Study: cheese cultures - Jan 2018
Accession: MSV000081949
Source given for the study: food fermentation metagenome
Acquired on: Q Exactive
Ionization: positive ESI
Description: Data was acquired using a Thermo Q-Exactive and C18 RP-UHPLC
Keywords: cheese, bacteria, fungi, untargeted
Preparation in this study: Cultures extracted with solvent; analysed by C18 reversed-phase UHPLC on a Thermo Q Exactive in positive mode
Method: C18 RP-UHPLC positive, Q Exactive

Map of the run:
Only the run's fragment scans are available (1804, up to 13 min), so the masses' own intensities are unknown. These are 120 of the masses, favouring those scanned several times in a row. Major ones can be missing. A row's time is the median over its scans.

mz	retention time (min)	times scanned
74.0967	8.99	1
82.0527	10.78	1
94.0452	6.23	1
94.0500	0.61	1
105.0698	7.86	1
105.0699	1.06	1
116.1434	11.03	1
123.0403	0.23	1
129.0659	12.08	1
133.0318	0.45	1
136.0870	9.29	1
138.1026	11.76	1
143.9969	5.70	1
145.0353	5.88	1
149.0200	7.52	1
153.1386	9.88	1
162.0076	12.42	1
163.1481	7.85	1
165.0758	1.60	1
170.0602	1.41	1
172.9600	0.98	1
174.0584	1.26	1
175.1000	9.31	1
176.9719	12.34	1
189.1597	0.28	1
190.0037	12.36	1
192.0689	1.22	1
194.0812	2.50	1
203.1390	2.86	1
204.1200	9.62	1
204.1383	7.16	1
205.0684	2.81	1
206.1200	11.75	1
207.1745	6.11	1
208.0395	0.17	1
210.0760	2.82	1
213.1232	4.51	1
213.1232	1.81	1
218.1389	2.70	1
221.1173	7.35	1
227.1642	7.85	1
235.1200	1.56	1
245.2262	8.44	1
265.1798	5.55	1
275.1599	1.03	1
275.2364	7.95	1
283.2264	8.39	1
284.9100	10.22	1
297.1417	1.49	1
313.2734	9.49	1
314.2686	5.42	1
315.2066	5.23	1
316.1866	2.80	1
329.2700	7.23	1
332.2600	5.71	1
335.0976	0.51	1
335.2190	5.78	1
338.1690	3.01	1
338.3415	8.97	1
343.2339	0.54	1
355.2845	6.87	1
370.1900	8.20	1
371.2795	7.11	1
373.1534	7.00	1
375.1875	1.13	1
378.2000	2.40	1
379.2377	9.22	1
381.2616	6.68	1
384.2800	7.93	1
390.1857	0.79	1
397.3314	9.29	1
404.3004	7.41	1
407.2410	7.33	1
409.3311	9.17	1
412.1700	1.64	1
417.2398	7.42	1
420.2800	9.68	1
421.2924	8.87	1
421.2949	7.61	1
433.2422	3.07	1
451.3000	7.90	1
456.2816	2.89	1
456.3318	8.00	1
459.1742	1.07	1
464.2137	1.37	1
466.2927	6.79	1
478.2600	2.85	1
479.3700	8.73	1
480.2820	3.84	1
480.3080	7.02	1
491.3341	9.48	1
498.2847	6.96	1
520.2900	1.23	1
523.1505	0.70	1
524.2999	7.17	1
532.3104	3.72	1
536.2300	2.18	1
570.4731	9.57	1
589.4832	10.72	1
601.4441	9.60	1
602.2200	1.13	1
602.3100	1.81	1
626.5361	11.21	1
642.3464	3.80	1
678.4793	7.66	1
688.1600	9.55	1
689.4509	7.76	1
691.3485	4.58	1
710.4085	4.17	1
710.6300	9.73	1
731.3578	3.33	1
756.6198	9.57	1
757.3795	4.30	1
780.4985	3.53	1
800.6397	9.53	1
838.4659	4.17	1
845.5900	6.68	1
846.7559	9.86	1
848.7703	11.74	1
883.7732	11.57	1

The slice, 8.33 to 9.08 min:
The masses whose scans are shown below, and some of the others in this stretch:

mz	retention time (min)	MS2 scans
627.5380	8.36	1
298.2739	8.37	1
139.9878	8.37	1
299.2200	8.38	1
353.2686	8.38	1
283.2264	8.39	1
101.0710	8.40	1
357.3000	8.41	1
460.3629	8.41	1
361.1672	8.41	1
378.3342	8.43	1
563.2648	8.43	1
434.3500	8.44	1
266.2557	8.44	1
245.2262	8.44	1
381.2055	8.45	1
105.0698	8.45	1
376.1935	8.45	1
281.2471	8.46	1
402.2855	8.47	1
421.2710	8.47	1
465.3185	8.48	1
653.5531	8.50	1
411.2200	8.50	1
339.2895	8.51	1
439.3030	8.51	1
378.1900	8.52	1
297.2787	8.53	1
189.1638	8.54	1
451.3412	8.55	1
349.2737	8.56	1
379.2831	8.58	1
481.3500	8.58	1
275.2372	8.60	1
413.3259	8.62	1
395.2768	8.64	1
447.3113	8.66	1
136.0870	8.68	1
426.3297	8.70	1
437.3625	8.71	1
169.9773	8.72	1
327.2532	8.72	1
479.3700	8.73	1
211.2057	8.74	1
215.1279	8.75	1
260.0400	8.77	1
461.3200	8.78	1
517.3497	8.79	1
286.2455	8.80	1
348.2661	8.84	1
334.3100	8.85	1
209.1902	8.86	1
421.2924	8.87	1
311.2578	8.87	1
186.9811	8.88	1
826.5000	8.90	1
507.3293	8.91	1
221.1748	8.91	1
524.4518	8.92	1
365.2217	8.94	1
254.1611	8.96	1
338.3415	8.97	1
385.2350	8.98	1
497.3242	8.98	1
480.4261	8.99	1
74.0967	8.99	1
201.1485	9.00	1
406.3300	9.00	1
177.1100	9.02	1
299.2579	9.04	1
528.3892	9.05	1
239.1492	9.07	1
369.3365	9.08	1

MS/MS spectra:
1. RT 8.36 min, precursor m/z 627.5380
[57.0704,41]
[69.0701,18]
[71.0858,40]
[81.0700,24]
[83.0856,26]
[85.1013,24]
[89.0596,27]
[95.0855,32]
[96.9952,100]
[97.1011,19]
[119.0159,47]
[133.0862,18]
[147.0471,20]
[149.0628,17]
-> Low-mass fragments fit 133.0862 C6H13O3+, 97.1011 C7H13+, 95.0855 C7H11+, 89.0596 C4H9O2+, 85.1013 C6H13+, 83.0856 C6H11+, 81.0700 C6H9+, 71.0858 C5H11+, 69.0701 C5H9+, 57.0704 C4H9+.

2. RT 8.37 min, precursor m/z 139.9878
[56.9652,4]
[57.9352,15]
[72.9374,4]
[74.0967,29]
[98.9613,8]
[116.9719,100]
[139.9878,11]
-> Likely inorganic or metal-containing ion. Estimated probability 0.80.

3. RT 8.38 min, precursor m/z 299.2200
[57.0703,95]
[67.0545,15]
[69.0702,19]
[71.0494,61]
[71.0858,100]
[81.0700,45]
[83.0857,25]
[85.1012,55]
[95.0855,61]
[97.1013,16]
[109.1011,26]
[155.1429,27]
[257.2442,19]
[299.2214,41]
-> Ion formula probably C17H31O4+.
Fragment ions: 57.0703 C4H9+ | 67.0545 C5H7+ | 69.0702 C5H9+ | 71.0494 C4H7O+ | 71.0858 C5H11+ | 81.0700 C6H9+ | 83.0857 C6H11+ | 85.1012 C6H13+ | 95.0855 C7H11+ | 97.1013 C7H13+ | 109.1011 C8H13+ loss of C9H18O4 | 155.1429 C10H19O+ loss of C7H12O3 | 299.2214 C17H31O4+ (precursor)

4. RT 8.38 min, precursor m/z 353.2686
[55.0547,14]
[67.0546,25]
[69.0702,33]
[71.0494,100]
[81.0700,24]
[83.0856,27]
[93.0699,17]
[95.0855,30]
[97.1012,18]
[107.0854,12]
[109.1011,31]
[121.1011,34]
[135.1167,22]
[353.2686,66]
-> Ion formula probably C21H37O4+.
Fragment ions: 55.0547 C4H7+ | 67.0546 C5H7+ | 69.0702 C5H9+ | 71.0494 C4H7O+ | 81.0700 C6H9+ | 83.0856 C6H11+ | 93.0699 C7H9+ | 95.0855 C7H11+ | 97.1012 C7H13+ | 107.0854 C8H11+ | 109.1011 C8H13+ | 121.1011 C9H13+ | 135.1167 C10H15+ | 353.2686 C21H37O4+ (precursor)

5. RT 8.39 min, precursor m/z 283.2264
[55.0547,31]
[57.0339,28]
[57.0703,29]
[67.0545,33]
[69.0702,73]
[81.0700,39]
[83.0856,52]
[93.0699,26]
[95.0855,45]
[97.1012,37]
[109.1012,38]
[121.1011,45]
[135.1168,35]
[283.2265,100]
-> Likely formula C17H32O4 ([M+H-H2O]+, ion C17H31O3+). Estimated probability 0.81. Class: Glycerolipids.
Fragment ions: 55.0547 C4H7+ | 57.0339 C3H5O+ | 57.0703 C4H9+ | 67.0545 C5H7+ | 69.0702 C5H9+ | 81.0700 C6H9+ | 83.0856 C6H11+ | 93.0699 C7H9+ loss of C10H22O3 | 95.0855 C7H11+ loss of C10H20O3 | 97.1012 C7H13+ loss of C10H18O3 | 109.1012 C8H13+ loss of C9H18O3 | 121.1011 C9H13+ loss of C8H18O3 | 135.1168 C10H15+ loss of C7H16O3 | 283.2265 C17H31O3+ (precursor)

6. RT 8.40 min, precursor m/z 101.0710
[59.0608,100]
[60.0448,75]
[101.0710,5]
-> Ion formula probably C4H9N2O+. Estimated probability 0.88.
Fragment ions: 59.0608 C2H7N2+ loss of C2H2O | 60.0448 C2H6NO+ loss of C2H3N | 101.0710 C4H9N2O+ (precursor)

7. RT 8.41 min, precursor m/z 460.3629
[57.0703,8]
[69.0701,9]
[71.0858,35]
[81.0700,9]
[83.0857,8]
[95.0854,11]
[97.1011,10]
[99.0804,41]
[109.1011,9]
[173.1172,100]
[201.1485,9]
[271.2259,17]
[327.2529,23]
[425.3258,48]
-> Ion formula probably C25H50NO6+.
Fragment ions: 57.0703 C4H9+ | 69.0701 C5H9+ | 71.0858 C5H11+ | 81.0700 C6H9+ | 83.0857 C6H11+ | 95.0854 C7H11+ | 97.1011 C7H13+ | 99.0804 C6H11O+ | 109.1011 C8H13+ | 173.1172 C9H17O3+ | 201.1485 C11H21O3+ | 271.2259 C16H31O3+ loss of C9H19NO3 | 327.2529 C19H35O4+ loss of C6H15NO2 | 425.3258 C25H45O5+ loss of H2O + NH3

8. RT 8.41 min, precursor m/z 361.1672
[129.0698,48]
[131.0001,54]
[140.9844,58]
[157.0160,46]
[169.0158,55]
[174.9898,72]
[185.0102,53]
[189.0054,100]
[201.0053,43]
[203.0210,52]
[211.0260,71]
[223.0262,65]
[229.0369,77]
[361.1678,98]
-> Likely metal adduct ion. Estimated probability 0.87.

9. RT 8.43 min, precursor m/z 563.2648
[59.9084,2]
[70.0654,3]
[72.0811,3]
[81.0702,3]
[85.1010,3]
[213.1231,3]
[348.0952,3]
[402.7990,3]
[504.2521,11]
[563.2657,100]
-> Low-mass fragments fit 85.1010 C6H13+, 81.0702 C6H9+, 72.0811 C4H10N+, 70.0654 C4H8N+.

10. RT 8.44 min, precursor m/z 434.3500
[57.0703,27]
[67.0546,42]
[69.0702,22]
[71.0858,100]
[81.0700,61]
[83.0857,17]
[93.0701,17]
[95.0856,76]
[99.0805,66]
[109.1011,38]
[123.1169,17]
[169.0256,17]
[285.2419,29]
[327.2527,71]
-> Low-mass fragments fit 123.1169 C9H15+, 109.1011 C8H13+, 99.0805 C6H11O+, 95.0856 C7H11+, 93.0701 C7H9+, 83.0857 C6H11+, 81.0700 C6H9+, 71.0858 C5H11+, 69.0702 C5H9+, 67.0546 C5H7+, 57.0703 C4H9+.

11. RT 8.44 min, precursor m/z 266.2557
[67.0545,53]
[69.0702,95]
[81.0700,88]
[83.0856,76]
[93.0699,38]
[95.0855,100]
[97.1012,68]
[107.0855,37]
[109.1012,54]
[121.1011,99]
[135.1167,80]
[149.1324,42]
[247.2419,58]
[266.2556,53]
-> A weak lead: FA 18:1, C18H34O2, [M+H-H2O]+. The selected precursor is its M+1 isotope peak. Estimated probability 0.54.

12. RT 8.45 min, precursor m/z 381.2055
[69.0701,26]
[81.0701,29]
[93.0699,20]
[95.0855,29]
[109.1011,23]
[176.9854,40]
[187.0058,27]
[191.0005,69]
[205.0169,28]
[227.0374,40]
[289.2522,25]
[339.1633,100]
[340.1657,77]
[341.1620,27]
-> Low-mass fragments fit 109.1011 C8H13+, 95.0855 C7H11+, 93.0699 C7H9+, 81.0701 C6H9+, 69.0701 C5H9+.

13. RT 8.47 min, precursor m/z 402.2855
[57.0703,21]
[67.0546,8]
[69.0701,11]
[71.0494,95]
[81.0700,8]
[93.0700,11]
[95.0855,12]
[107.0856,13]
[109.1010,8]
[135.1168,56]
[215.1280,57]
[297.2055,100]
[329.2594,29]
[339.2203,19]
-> Ion formula probably C21H40NO6+. Estimated probability 0.55.
Fragment ions: 57.0703 C4H9+ | 67.0546 C5H7+ | 69.0701 C5H9+ | 71.0494 C4H7O+ | 81.0700 C6H9+ | 93.0700 C7H9+ | 95.0855 C7H11+ | 107.0856 C8H11+ | 109.1010 C8H13+ | 135.1168 C10H15+ | 215.1280 C11H19O4+ loss of C10H21NO2 | 297.2055 C17H29O4+ loss of C4H11NO2

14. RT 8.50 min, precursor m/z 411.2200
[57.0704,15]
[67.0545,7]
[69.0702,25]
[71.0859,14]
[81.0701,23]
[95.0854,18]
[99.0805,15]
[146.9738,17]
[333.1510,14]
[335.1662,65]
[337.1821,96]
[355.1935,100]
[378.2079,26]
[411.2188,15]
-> Ranked ion formulas (unconfirmed): C22H35O5S+, score 0.29. Low-mass fragments fit 99.0805 C6H11O+, 95.0854 C7H11+, 81.0701 C6H9+, 71.0859 C5H11+, 69.0702 C5H9+, 67.0545 C5H7+, 57.0704 C4H9+.

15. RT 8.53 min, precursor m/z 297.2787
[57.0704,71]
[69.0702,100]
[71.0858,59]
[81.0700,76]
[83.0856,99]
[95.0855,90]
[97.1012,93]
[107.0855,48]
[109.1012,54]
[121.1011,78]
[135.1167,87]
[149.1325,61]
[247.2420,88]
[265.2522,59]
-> A weak lead: FA 18:1 methyl ester, C19H36O2, [M+H]+. Estimated probability 0.65.
Fragment ions: 57.0704 C4H9+ | 69.0702 C5H9+ | 71.0858 C5H11+ | 81.0700 C6H9+ | 83.0856 C6H11+ | 95.0855 C7H11+ | 97.1012 C7H13+ | 107.0855 C8H11+ | 109.1012 C8H13+ loss of C11H24O2 | 121.1011 C9H13+ | 135.1167 C10H15+ | 149.1325 C11H17+ | 247.2420 C18H31+ | 265.2522 C18H33O+ loss of CH4O

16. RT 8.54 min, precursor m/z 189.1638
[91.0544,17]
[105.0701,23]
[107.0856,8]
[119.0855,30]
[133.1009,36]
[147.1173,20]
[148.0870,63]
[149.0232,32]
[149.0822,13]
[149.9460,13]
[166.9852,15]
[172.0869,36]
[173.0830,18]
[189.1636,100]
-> Ion formula probably C14H21+.

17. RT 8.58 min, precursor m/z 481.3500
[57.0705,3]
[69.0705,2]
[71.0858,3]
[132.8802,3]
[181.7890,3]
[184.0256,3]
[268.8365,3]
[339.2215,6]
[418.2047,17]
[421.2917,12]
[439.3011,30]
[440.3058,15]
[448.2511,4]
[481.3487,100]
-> Low-mass fragments fit 71.0858 C5H11+, 69.0705 C5H9+, 57.0705 C4H9+.

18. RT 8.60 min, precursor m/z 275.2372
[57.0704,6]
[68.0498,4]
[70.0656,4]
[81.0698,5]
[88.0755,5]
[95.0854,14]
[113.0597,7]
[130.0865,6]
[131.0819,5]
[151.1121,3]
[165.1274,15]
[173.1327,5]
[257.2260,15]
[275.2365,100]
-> Losses from the precursor: H2O to 257.2260. Low-mass fragments fit 173.1327 C13H17+, 165.1274 C11H17O+, 151.1121 C10H15O+, 95.0854 C7H11+, 81.0698 C6H9+, 70.0656 C4H8N+, 68.0498 C4H6N+, 57.0704 C4H9+.

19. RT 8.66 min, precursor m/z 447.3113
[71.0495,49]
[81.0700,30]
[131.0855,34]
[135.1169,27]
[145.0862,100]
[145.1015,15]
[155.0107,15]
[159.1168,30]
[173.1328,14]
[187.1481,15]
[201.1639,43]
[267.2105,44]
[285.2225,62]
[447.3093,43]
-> Ion formula probably C27H43O5+.
Fragment ions: 71.0495 C4H7O+ | 81.0700 C6H9+ | 131.0855 C10H11+ | 135.1169 C10H15+ | 145.0862 C7H13O3+ | 145.1015 C11H13+ | 159.1168 C12H15+ | 173.1328 C13H17+ | 187.1481 C14H19+ | 201.1639 C15H21+ | 267.2105 C20H27+ loss of C7H16O5 | 285.2225 C20H29O+ loss of C7H14O4 | 447.3093 C27H43O5+ (precursor)

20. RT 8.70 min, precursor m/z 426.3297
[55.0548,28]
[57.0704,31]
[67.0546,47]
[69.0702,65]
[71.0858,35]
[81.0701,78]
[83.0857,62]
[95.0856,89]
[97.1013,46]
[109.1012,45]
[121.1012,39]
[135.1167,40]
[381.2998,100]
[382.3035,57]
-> Ion formula probably C25H45O5+. The selected precursor is its M+1 isotope peak. Estimated probability 0.82.

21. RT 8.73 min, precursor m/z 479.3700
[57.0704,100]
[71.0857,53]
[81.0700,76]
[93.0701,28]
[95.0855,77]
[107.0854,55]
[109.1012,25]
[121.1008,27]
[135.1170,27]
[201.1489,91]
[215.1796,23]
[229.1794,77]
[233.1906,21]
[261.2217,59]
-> Ranked ion formulas (unconfirmed): C24H51N2O7+, score 0.13. Low-mass fragments fit 135.1170 C10H15+, 121.1008 C9H13+, 109.1012 C8H13+, 107.0854 C8H11+, 95.0855 C7H11+, 93.0701 C7H9+, 81.0700 C6H9+, 71.0857 C5H11+, 57.0704 C4H9+.

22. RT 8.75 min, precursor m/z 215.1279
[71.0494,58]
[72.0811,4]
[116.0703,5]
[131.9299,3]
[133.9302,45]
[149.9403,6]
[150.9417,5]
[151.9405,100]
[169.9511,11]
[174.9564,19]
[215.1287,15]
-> Ion formula probably C11H19O4+. Possibly formed in the source. Much of the strong signal is not assigned to this ion.

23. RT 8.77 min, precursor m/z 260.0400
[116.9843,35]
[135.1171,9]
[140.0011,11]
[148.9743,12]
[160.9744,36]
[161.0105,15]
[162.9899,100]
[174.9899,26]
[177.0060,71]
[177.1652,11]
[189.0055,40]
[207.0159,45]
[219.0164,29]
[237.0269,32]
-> Unknown.

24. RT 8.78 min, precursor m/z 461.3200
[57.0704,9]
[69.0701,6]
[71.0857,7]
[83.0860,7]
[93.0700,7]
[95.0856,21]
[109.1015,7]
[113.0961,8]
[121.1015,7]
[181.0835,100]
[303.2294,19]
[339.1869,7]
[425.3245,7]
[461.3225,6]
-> Low-mass fragments fit 121.1015 C9H13+, 113.0961 C7H13O+, 109.1015 C8H13+, 95.0856 C7H11+, 93.0700 C7H9+, 83.0860 C6H11+, 71.0857 C5H11+, 69.0701 C5H9+, 57.0704 C4H9+.

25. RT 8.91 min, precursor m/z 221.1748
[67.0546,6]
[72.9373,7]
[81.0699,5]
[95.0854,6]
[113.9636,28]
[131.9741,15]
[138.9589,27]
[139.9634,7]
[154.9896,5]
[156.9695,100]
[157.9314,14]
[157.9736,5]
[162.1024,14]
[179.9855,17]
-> Losses from the precursor: C3H9N to 162.1024. Low-mass fragments fit 162.1024 C9H12N3+.

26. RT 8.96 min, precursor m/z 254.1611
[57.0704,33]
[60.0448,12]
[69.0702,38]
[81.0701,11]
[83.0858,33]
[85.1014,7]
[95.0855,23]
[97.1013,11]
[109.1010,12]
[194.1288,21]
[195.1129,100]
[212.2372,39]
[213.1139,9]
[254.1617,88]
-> Ion formula probably C11H20N5O2+. The call may need more than this one scan. Estimated probability 0.68.
Chance of each structure for C11H19N5O2 [M+H]+: Verpacamide A, NC(N)=NCCCC1NC(=O)C2CCCN2C1=O (0.38) | not listed (0.62)
Fragment ions: 57.0704 C4H9+ loss of C7H11N5O2 | 60.0448 C2H6NO+ loss of C9H14N4O | 69.0702 C5H9+ loss of C6H11N5O2 | 81.0701 C6H9+ loss of C5H11N5O2 | 83.0858 C6H11+ loss of C5H9N5O2 | 85.1014 C6H13+ loss of C5H7N5O2 | 95.0855 C7H11+ loss of C4H9N5O2 | 97.1013 C7H13+ loss of C4H7N5O2 | 109.1010 C8H13+ loss of C3H7N5O2 | 194.1288 C10H16N3O+ loss of CH4N2O | 195.1129 C10H15N2O2+ loss of CH5N3 | 254.1617 C11H20N5O2+ (precursor)

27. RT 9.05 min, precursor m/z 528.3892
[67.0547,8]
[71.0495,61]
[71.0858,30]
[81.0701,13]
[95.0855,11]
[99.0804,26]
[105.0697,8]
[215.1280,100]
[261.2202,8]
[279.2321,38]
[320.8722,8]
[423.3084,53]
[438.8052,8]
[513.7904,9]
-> Ion formula probably C29H54NO7+. Estimated probability 0.65.
Fragment ions: 67.0547 C5H7+ | 71.0495 C4H7O+ | 71.0858 C5H11+ | 81.0701 C6H9+ | 95.0855 C7H11+ | 99.0804 C6H11O+ | 105.0697 C8H9+ | 215.1280 C11H19O4+ | 261.2202 C18H29O+ | 279.2321 C18H31O2+

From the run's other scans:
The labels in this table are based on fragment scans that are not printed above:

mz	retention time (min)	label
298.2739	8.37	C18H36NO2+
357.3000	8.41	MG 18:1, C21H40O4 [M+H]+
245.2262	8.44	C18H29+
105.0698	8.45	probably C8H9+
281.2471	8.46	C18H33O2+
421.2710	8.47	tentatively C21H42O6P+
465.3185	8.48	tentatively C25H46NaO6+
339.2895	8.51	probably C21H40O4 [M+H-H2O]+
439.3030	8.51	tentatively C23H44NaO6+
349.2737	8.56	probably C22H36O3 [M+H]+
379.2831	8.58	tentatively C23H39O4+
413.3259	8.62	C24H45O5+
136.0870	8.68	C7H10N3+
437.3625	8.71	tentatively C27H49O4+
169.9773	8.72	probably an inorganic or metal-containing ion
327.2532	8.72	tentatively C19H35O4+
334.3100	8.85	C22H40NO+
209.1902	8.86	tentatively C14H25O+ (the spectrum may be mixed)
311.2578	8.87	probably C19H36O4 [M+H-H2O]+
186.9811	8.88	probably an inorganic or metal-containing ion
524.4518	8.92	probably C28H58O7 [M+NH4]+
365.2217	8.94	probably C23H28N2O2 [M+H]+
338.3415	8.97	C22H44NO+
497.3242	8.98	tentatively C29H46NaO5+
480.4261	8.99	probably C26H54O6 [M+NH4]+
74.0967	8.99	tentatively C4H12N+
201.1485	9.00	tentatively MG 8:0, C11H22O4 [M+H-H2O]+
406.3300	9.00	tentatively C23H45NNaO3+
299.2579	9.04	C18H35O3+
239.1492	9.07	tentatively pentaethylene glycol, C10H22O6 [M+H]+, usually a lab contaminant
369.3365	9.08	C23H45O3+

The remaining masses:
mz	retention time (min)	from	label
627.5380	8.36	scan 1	unknown
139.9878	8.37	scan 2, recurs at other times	probably an inorganic or metal-containing ion (perhaps background, or a peak's tail)
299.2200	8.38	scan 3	tentatively C17H31O4+
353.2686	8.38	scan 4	tentatively C21H37O4+
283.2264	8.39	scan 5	probably C17H32O4 [M+H-H2O]+
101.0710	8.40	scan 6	tentatively C4H9N2O+
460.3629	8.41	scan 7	tentatively C25H50NO6+
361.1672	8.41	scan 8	probably a metal adduct ion
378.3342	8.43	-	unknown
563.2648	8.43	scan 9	unknown
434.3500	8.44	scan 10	unknown
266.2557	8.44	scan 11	perhaps an isotope peak of C18H33O+
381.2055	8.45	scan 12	unknown
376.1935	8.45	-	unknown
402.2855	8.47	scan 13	tentatively C21H40NO6+
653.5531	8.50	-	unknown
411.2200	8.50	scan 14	unknown
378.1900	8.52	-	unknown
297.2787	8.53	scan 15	tentatively FA 18:1 methyl ester, C19H36O2 [M+H]+
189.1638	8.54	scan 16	tentatively C14H21+
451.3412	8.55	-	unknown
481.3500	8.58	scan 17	unknown
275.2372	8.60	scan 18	unknown
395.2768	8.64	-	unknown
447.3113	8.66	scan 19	tentatively C27H43O5+
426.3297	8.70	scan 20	perhaps an isotope peak of C25H45O5+
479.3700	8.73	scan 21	unknown
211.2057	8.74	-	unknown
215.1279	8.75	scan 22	tentatively C11H19O4+ (the spectrum may be mixed)
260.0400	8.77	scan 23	unknown
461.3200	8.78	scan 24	unknown
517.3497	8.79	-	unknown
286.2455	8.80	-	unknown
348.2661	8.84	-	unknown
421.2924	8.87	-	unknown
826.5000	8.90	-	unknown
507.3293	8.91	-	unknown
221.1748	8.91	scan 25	unknown
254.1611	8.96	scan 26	tentatively C11H20N5O2+
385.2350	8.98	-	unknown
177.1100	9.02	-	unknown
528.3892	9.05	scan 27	tentatively C29H54NO7+